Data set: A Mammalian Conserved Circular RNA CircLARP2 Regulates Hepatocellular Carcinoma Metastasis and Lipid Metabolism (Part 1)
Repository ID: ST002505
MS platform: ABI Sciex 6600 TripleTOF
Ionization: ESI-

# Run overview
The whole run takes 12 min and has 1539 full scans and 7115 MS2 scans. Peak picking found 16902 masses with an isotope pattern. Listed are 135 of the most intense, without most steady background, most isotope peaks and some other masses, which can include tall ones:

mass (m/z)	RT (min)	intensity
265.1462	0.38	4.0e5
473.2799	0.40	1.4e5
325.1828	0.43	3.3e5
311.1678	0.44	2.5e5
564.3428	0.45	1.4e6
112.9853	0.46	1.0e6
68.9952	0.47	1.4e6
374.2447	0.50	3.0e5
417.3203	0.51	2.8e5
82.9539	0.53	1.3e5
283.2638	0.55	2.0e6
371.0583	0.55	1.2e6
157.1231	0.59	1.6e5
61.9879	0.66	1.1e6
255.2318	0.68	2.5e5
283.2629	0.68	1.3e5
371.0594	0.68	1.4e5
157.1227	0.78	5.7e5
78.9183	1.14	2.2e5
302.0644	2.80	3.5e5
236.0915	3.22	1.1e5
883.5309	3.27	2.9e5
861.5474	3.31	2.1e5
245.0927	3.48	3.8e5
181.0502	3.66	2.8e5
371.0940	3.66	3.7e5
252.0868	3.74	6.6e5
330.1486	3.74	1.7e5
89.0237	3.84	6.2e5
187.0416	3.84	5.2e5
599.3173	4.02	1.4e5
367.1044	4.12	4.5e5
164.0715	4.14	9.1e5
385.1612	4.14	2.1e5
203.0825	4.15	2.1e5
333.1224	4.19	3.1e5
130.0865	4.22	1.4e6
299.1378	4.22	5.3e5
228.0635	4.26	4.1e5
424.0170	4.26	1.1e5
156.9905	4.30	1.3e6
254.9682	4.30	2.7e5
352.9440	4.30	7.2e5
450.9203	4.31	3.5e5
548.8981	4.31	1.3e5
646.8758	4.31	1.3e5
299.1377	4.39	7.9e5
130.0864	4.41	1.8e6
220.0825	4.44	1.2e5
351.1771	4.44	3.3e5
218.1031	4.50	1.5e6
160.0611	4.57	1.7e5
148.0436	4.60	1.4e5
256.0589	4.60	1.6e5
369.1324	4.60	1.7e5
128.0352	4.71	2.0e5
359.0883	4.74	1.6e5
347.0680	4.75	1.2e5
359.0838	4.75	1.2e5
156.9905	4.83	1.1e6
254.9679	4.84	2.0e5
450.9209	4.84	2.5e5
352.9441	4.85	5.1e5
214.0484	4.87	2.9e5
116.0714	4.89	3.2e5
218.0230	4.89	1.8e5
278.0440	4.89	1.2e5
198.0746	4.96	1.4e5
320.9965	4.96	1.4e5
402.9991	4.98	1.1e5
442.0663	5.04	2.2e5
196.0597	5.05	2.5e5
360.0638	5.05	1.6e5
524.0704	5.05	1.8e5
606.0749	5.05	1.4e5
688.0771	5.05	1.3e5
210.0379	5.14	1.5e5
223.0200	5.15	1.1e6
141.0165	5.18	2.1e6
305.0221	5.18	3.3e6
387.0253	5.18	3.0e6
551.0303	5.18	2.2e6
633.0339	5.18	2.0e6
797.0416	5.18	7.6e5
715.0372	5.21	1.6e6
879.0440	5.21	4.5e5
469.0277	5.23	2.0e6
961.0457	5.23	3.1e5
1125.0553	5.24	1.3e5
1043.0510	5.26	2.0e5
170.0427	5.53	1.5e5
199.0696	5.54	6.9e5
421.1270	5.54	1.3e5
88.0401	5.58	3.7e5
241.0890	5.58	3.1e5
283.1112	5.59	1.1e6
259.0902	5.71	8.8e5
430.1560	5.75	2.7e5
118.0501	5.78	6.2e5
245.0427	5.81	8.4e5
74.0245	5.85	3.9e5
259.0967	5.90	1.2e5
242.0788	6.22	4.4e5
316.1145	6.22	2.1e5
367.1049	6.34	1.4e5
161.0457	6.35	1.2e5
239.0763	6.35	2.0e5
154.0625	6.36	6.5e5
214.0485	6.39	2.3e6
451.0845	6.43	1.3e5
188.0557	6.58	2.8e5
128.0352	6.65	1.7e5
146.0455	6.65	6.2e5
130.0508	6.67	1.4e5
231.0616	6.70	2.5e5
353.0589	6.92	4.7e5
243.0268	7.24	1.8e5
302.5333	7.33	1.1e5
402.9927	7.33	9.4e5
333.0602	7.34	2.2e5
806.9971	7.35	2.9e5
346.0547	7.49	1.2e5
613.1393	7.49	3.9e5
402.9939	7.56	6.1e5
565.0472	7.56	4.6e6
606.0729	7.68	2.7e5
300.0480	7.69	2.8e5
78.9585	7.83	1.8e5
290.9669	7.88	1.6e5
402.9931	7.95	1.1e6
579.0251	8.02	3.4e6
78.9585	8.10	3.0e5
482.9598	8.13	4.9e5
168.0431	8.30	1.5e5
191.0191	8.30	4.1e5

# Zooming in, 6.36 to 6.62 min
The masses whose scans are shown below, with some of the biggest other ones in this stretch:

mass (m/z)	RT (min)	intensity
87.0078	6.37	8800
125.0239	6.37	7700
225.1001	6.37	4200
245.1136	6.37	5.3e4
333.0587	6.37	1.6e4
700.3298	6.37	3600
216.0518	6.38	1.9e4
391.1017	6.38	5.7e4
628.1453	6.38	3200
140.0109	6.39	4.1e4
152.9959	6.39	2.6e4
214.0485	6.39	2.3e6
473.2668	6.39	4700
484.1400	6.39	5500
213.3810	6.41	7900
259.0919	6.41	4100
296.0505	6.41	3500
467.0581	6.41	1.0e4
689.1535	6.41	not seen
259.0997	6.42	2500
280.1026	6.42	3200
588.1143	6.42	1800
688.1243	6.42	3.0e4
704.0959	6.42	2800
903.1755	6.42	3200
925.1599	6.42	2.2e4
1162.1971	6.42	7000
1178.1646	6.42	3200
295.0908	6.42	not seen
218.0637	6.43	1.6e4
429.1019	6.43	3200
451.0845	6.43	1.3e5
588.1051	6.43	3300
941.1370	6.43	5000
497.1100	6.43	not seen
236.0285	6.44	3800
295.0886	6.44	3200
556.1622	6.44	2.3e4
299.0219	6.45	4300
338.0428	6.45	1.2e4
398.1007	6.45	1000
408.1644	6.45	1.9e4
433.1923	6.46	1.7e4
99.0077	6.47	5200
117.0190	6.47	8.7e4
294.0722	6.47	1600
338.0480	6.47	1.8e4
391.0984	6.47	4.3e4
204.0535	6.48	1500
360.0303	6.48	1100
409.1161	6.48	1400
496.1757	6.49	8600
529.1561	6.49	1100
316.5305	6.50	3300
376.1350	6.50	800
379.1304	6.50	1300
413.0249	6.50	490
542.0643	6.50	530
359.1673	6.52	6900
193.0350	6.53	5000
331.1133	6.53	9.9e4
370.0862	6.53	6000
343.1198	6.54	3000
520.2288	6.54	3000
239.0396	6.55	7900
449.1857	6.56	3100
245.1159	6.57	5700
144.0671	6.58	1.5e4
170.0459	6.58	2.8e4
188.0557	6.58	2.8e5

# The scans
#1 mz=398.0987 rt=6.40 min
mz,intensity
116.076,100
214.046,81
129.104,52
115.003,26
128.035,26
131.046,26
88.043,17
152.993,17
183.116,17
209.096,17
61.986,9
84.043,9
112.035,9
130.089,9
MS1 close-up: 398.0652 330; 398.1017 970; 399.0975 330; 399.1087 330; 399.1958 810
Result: Fragments with one fitting formula: 115.003 C4H3O4-. No formula scored well. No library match.

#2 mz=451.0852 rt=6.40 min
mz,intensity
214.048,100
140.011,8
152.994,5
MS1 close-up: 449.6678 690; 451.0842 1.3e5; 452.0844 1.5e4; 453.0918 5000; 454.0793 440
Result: Tentative composition C10H26N2NaO12P2-. This ion alone may not settle the call.

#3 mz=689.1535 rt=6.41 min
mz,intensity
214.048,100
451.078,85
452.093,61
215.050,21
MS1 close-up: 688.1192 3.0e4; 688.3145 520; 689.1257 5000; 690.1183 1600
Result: Formula candidates: C22H34N4O19P- 0.21. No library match.

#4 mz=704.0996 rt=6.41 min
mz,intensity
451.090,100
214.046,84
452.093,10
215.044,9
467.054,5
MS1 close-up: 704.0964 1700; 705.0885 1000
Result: Formula C21H25F2N5O20 ([M-H]-), rings plus double bonds: 11. No structure assigned.

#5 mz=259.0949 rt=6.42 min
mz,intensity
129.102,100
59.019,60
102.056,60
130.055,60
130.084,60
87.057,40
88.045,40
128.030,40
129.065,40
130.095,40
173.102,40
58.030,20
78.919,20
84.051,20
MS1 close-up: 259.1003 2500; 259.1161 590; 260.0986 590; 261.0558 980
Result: Fragments with one fitting formula: 102.056 C4H8NO2-, 87.057 C3H7N2O-, 58.030 C2H4NO-. No formula scored well. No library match.

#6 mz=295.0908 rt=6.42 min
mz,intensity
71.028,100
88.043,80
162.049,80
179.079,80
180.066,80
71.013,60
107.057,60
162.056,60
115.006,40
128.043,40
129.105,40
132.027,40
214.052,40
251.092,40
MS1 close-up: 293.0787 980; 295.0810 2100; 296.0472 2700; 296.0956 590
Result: Tentative composition C13H15N2O6-. This scan alone may not settle the call.

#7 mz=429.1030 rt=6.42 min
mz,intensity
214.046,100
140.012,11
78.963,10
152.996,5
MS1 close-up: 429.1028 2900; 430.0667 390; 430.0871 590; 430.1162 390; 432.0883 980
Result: Likely glycerol-3-phosphoethanolamine, NCCOP(=O)(O)OCC(O)CO (C5H14NO6P, [2M-H]-). This ion alone may not settle the call.
Peak assignments: 152.996 C3H6O5P- glycerophosphate minus water | 140.012 C2H7NO4P- phosphoethanolamine

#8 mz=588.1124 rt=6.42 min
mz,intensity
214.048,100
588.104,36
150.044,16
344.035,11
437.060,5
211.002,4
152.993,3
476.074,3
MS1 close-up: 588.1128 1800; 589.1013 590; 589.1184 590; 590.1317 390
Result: Ion C19H23N7O13P-, likely [M-H]- of C19H24N7O13P; structure open. This scan alone may not settle the call.
Possible structures for C19H24N7O13P [M-H]- (probability): Nc1nc2c(ncn2C2OC(CO)C(OP(=O)(O)OCC3OC(n4ccc(=O)[nH]c4=O)C(O)C3O)C2O)c(=O)[nH]1 0.17 | Nc1nc2c(ncn2C2OC(COP(=O)(O)OC3C(CO)OC(n4ccc(=O)[nH]c4=O)C3O)C(O)C2O)c(=O)[nH]1 0.13 | N=c1nc(O)c2ncn(C3OC(COP(=O)(O)OC4C(O)C(CO)OC4n4ccc(O)nc4=O)C(O)C3O)c2[nH]1 0.13 | not listed 0.57

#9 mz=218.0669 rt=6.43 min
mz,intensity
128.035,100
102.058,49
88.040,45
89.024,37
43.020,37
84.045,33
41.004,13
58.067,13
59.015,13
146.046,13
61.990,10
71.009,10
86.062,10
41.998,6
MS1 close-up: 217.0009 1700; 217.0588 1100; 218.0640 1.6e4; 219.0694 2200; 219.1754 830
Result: The ion is C8H12NO6-.
Peak assignments: 146.046 C5H8NO4- (loss of C3H4O2) | 128.035 C5H6NO3- (loss of C3H6O3) | 89.024 C3H5O3- (loss of C5H7NO3) | 88.040 C3H6NO2- (loss of C5H6O4) | 86.062 C4H8NO- (loss of C4H4O5) | 84.045 C4H6NO- (loss of C4H6O5) | 59.015 C2H3O2- (loss of C6H9NO4) | 58.067 C3H8N- (loss of C5H4O6) | 41.998 CNO- (loss of C7H12O5) | 41.004 C2HO- (loss of C6H11NO5)

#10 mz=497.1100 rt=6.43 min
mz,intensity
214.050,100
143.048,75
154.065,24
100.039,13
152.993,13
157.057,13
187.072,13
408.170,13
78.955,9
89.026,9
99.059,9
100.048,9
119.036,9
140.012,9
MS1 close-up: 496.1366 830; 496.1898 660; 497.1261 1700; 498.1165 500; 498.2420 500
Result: Tentative composition C16H20F3N6O7S-. This ion alone may not settle the call.
Peak assignments: 100.039 C2H5F3N-

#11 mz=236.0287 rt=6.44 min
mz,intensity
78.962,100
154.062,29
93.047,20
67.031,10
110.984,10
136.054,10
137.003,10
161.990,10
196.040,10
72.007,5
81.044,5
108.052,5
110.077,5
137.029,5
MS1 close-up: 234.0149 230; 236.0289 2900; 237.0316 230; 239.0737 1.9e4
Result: Appears at about the same time as scan 7, and together they fit one molecule, C5H14NO6P, as [2M-H]- there and [M+Na-2H]- here. So this ion is probably C5H12NNaO6P-.

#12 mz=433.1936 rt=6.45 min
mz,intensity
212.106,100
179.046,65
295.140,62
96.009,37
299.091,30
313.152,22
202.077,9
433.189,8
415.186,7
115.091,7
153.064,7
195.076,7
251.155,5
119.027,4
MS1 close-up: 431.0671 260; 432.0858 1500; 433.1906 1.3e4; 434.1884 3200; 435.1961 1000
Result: Tentative composition C17H29N4O9-.
Possible structures for C17H30N4O9 [M-H]- (probability): CC(=O)NC1C(NC(=O)CC(NC(=O)C(N)C(C)C)C(=O)O)OC(CO)C(O)C1O (in silico) 0.16 | not listed 0.84
Peak assignments: 433.189 C17H29N4O9- precursor | 415.186 C17H27N4O8- (loss of H2O) | 179.046 C8H7N2O3- | 96.009 C4H2NO2-

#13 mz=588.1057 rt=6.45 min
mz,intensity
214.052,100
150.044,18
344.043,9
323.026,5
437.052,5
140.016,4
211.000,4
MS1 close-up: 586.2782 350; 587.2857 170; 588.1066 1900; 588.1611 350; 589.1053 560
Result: Ion C19H23N7O13P-, likely [M-H]- of C19H24N7O13P; structure open. This scan alone may not settle the call.
Possible structures for C19H24N7O13P [M-H]- (probability): Nc1nc2c(ncn2C2OC(CO)C(OP(=O)(O)OCC3OC(n4ccc(=O)[nH]c4=O)C(O)C3O)C2O)c(=O)[nH]1 0.17 | Nc1nc2c(ncn2C2OC(COP(=O)(O)OC3C(CO)OC(n4ccc(=O)[nH]c4=O)C3O)C(O)C2O)c(=O)[nH]1 0.13 | N=c1nc(O)c2ncn(C3OC(COP(=O)(O)OC4C(O)C(CO)OC4n4ccc(O)nc4=O)C(O)C3O)c2[nH]1 0.13 | not listed 0.57

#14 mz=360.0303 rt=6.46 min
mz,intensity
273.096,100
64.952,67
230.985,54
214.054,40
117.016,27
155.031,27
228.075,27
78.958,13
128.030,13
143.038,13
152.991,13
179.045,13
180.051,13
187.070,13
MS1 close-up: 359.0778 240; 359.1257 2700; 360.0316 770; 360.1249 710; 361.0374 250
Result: Ion C10H15N3NaO6S2-, likely [M+Na-2H]- of C10H17N3O6S2; structure open. This ion alone may not settle the call. The spectrum may be mixed.
Peak assignments: 214.054 C9H12NO3S- (loss of CH3N2NaO3S) | 187.070 C5H12N2NaO4- (loss of C5H3NO2S2) | 179.045 C8H7N2O3- | 152.991 C3H2N2NaO4- | 117.016 C2H6NaO4- | 64.952 HS2-

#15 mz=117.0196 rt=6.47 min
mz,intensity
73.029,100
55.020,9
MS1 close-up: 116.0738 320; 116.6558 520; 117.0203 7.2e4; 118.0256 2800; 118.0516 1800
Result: Likely Succinic acid, O=C(O)CCC(=O)O (C4H6O4, [M-H]-).
Possible structures for C4H6O4 [M-H]- (probability): Succinic acid, O=C(O)CCC(=O)O 0.72 | not listed 0.28
Peak assignments: 73.029 C3H5O2- (loss of CO2) | 55.020 C3H3O- (loss of CH2O3)

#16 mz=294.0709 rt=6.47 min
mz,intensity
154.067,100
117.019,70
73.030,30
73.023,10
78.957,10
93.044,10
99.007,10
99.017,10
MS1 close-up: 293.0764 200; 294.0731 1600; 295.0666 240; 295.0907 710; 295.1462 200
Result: Fragments with one fitting formula: 73.030 C3H5O2-. Formula candidates: C12H12N3O6- 0.13. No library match.

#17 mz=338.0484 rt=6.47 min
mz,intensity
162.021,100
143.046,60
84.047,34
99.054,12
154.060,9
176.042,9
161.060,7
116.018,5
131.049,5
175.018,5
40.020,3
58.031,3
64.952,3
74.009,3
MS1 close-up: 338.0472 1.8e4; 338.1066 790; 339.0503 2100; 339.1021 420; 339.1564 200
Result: Comes out with scan 14, and together they fit one molecule, C10H17N3O6S2, as [M+Na-2H]- there and [M-H]- here. The ion is then C10H16N3O6S2-.
Possible structures for C10H17N3O6S2 [M-H]- (probability): CC(=O)NC(CSSCC(N)C(=O)NCC(=O)O)C(=O)O (in silico) 0.22 | not listed 0.78
Peak assignments: 175.018 C5H7N2O3S- (loss of C5H9NO3S) | 143.046 C5H7N2O3- (loss of C5H9NO3S2) | 116.018 C4H6NOS- | 84.047 C4H6NO-

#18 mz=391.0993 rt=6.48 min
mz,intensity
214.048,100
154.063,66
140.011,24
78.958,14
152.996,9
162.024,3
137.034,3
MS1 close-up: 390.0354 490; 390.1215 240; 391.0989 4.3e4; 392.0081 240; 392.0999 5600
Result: Formula candidates: C13H20N4O8P- 0.19. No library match.

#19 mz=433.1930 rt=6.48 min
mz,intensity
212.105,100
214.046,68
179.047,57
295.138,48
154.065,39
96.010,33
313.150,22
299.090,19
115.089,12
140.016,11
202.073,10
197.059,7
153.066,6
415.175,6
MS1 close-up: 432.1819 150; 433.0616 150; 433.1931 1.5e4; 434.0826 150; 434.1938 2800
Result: Tentative composition C17H29N4O9-.
Possible structures for C17H30N4O9 [M-H]- (probability): CC(=O)NC1C(NC(=O)CC(NC(=O)C(N)C(C)C)C(=O)O)OC(CO)C(O)C1O (in silico) 0.16 | not listed 0.84
Peak assignments: 299.090 C12H15N2O7- (loss of C5H14N2O2) | 214.046 C7H8N3O5- | 202.073 C8H12NO5- | 179.047 C8H7N2O3- | 154.065 C11H8N- | 153.066 C7H9N2O2- | 96.010 C4H2NO2-

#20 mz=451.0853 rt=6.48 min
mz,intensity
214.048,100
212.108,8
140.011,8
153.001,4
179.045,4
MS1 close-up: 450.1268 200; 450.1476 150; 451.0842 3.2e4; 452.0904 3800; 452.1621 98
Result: Elutes with scan 7, and together they fit one molecule, C5H14NO6P, as [2M-H]- there and [2M+Na-2H]- here. The ion is then C10H26N2NaO12P2-.

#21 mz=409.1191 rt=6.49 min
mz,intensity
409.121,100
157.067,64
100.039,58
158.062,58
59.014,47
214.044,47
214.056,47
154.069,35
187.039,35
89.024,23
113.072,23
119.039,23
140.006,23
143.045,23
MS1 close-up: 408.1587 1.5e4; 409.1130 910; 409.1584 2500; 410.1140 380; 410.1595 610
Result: Fragments with one fitting formula: 113.072 C5H9N2O-, 89.024 C3H5O3-, 59.014 C2H3O2-. Possible markers: 89.024 (lactate). No formula scored well. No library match.

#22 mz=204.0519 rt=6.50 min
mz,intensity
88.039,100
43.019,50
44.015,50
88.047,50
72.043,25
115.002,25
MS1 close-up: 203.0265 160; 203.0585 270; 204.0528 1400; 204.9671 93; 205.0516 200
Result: Tentative composition C7H10NO6-. This scan alone may not settle the call.

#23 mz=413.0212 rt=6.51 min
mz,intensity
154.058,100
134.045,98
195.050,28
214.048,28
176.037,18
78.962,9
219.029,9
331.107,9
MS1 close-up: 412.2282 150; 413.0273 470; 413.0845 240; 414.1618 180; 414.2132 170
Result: Formula candidates: C16H14ClN2O7S- 0.11; C11H14N2O13P- 0.09. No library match.

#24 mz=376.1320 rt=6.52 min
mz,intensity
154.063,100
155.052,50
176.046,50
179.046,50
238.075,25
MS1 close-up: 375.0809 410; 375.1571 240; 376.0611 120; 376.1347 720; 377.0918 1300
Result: Formula candidates: C18H22N3O4S- 0.20. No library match.

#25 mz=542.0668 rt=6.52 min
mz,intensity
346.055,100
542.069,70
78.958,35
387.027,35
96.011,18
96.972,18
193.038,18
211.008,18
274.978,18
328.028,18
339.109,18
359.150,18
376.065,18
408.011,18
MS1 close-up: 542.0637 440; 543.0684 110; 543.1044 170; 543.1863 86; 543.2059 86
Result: [M-H]- of C15H23N5O13P2; a weak lead is CC(=O)C(O)C(O)COP(=O)(O)OP(=O)(O)OCC1OC(n2cnc3c(N)ncnc32)C(O)C1O or something close to it. Class: Purine nucleotides.
Peak assignments: 542.069 C15H22N5O13P2- precursor | 78.958 O3P-

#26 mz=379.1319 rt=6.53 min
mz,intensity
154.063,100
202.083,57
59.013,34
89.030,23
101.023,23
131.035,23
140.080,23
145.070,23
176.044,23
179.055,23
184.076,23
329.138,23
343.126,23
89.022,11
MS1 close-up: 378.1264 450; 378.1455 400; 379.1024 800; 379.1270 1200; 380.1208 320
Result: Fragments with one fitting formula: 59.013 C2H3O2-. No formula scored well. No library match.

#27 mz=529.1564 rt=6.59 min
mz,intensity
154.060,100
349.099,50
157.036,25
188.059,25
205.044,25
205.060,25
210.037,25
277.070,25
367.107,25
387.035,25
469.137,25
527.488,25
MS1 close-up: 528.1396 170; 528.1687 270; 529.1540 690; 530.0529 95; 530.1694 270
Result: Losses from the precursor: C2H4O2 to 469.137, C6H10O5 to 367.107. No formula scored well. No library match.

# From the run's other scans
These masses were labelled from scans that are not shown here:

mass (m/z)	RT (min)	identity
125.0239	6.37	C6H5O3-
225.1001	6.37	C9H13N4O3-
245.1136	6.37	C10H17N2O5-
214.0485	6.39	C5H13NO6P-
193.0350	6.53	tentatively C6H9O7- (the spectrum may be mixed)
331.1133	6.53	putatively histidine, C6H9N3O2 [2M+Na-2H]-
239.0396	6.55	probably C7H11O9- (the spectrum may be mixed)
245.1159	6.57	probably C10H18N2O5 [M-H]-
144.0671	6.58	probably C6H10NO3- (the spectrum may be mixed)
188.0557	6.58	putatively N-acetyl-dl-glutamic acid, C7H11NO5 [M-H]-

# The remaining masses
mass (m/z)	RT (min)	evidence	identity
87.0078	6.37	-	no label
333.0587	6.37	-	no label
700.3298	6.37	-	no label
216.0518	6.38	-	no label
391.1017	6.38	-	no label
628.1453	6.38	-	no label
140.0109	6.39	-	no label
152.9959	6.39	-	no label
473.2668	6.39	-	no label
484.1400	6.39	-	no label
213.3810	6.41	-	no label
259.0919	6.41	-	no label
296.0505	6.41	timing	probably [M-H+CH3COONa]- of the molecule that gives 429.1019 (likely glycerol-3-phosphoethanolamine)
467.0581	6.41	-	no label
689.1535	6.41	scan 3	no label
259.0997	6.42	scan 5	no label
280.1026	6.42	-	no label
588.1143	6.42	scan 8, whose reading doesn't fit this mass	no label
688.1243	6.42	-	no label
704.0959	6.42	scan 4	probably C21H25F2N5O20 [M-H]-
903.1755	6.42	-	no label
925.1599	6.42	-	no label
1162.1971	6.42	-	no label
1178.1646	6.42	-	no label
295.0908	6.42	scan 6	tentatively C13H15N2O6- (not in the survey scan, so doubtful)
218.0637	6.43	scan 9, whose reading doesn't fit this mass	no label
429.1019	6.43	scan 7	likely glycerol-3-phosphoethanolamine, C5H14NO6P [2M-H]-
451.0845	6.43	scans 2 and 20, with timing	probably [2M+Na-2H]- of the molecule that gives 429.1019 (likely glycerol-3-phosphoethanolamine)
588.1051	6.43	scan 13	probably C19H24N7O13P [M-H]-
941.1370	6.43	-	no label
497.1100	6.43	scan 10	tentatively C16H20F3N6O7S- (not in the survey scan, so doubtful)
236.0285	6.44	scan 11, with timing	probably [M+Na-2H]- of the molecule that gives 429.1019 (likely glycerol-3-phosphoethanolamine)
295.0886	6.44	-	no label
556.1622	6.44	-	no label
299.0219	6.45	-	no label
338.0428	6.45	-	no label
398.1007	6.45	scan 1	no label
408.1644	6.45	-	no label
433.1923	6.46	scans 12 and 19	tentatively C17H29N4O9-
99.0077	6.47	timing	probably [M-H-H2O]- of the molecule that gives 117.0190 (likely Succinic acid)
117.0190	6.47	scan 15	likely Succinic acid, C4H6O4 [M-H]-
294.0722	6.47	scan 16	no label
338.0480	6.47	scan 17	probably C10H17N3O6S2 [M-H]-
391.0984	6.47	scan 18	no label
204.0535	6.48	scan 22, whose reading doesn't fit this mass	no label
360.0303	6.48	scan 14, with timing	probably [M+Na-2H]- of the molecule that gives 338.0480 (C10H17N3O6S2)
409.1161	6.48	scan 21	no label
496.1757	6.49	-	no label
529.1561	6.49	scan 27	no label
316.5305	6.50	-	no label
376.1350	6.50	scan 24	no label
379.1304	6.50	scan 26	no label
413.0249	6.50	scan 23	no label
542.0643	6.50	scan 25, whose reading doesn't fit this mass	no label
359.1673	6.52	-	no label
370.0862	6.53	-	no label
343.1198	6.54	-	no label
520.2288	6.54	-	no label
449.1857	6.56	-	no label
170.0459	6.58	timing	probably [M-H-H2O]- of the molecule that gives 188.0557 (putatively N-acetyl-dl-glutamic acid)

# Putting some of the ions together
- At 6.43 min, 4 masses probably come from one molecule, likely glycerol-3-phosphoethanolamine (C5H14NO6P): 429.1019 [2M-H]-, 236.0285 [M+Na-2H]-, 296.0505 [M-H+CH3COONa]- and 451.0845 [2M+Na-2H]-.
- At 6.47 min, 2 masses probably come from one molecule, likely Succinic acid (C4H6O4): 117.0190 [M-H]- and 99.0077 [M-H-H2O]-.
- At 6.47 min, 2 masses probably come from one molecule, C10H17N3O6S2: 338.0480 [M-H]- and 360.0303 [M+Na-2H]-.
- At 6.58 min, 2 masses probably come from one molecule, putatively N-acetyl-dl-glutamic acid (C7H11NO5): 188.0557 [M-H]- and 170.0459 [M-H-H2O]-.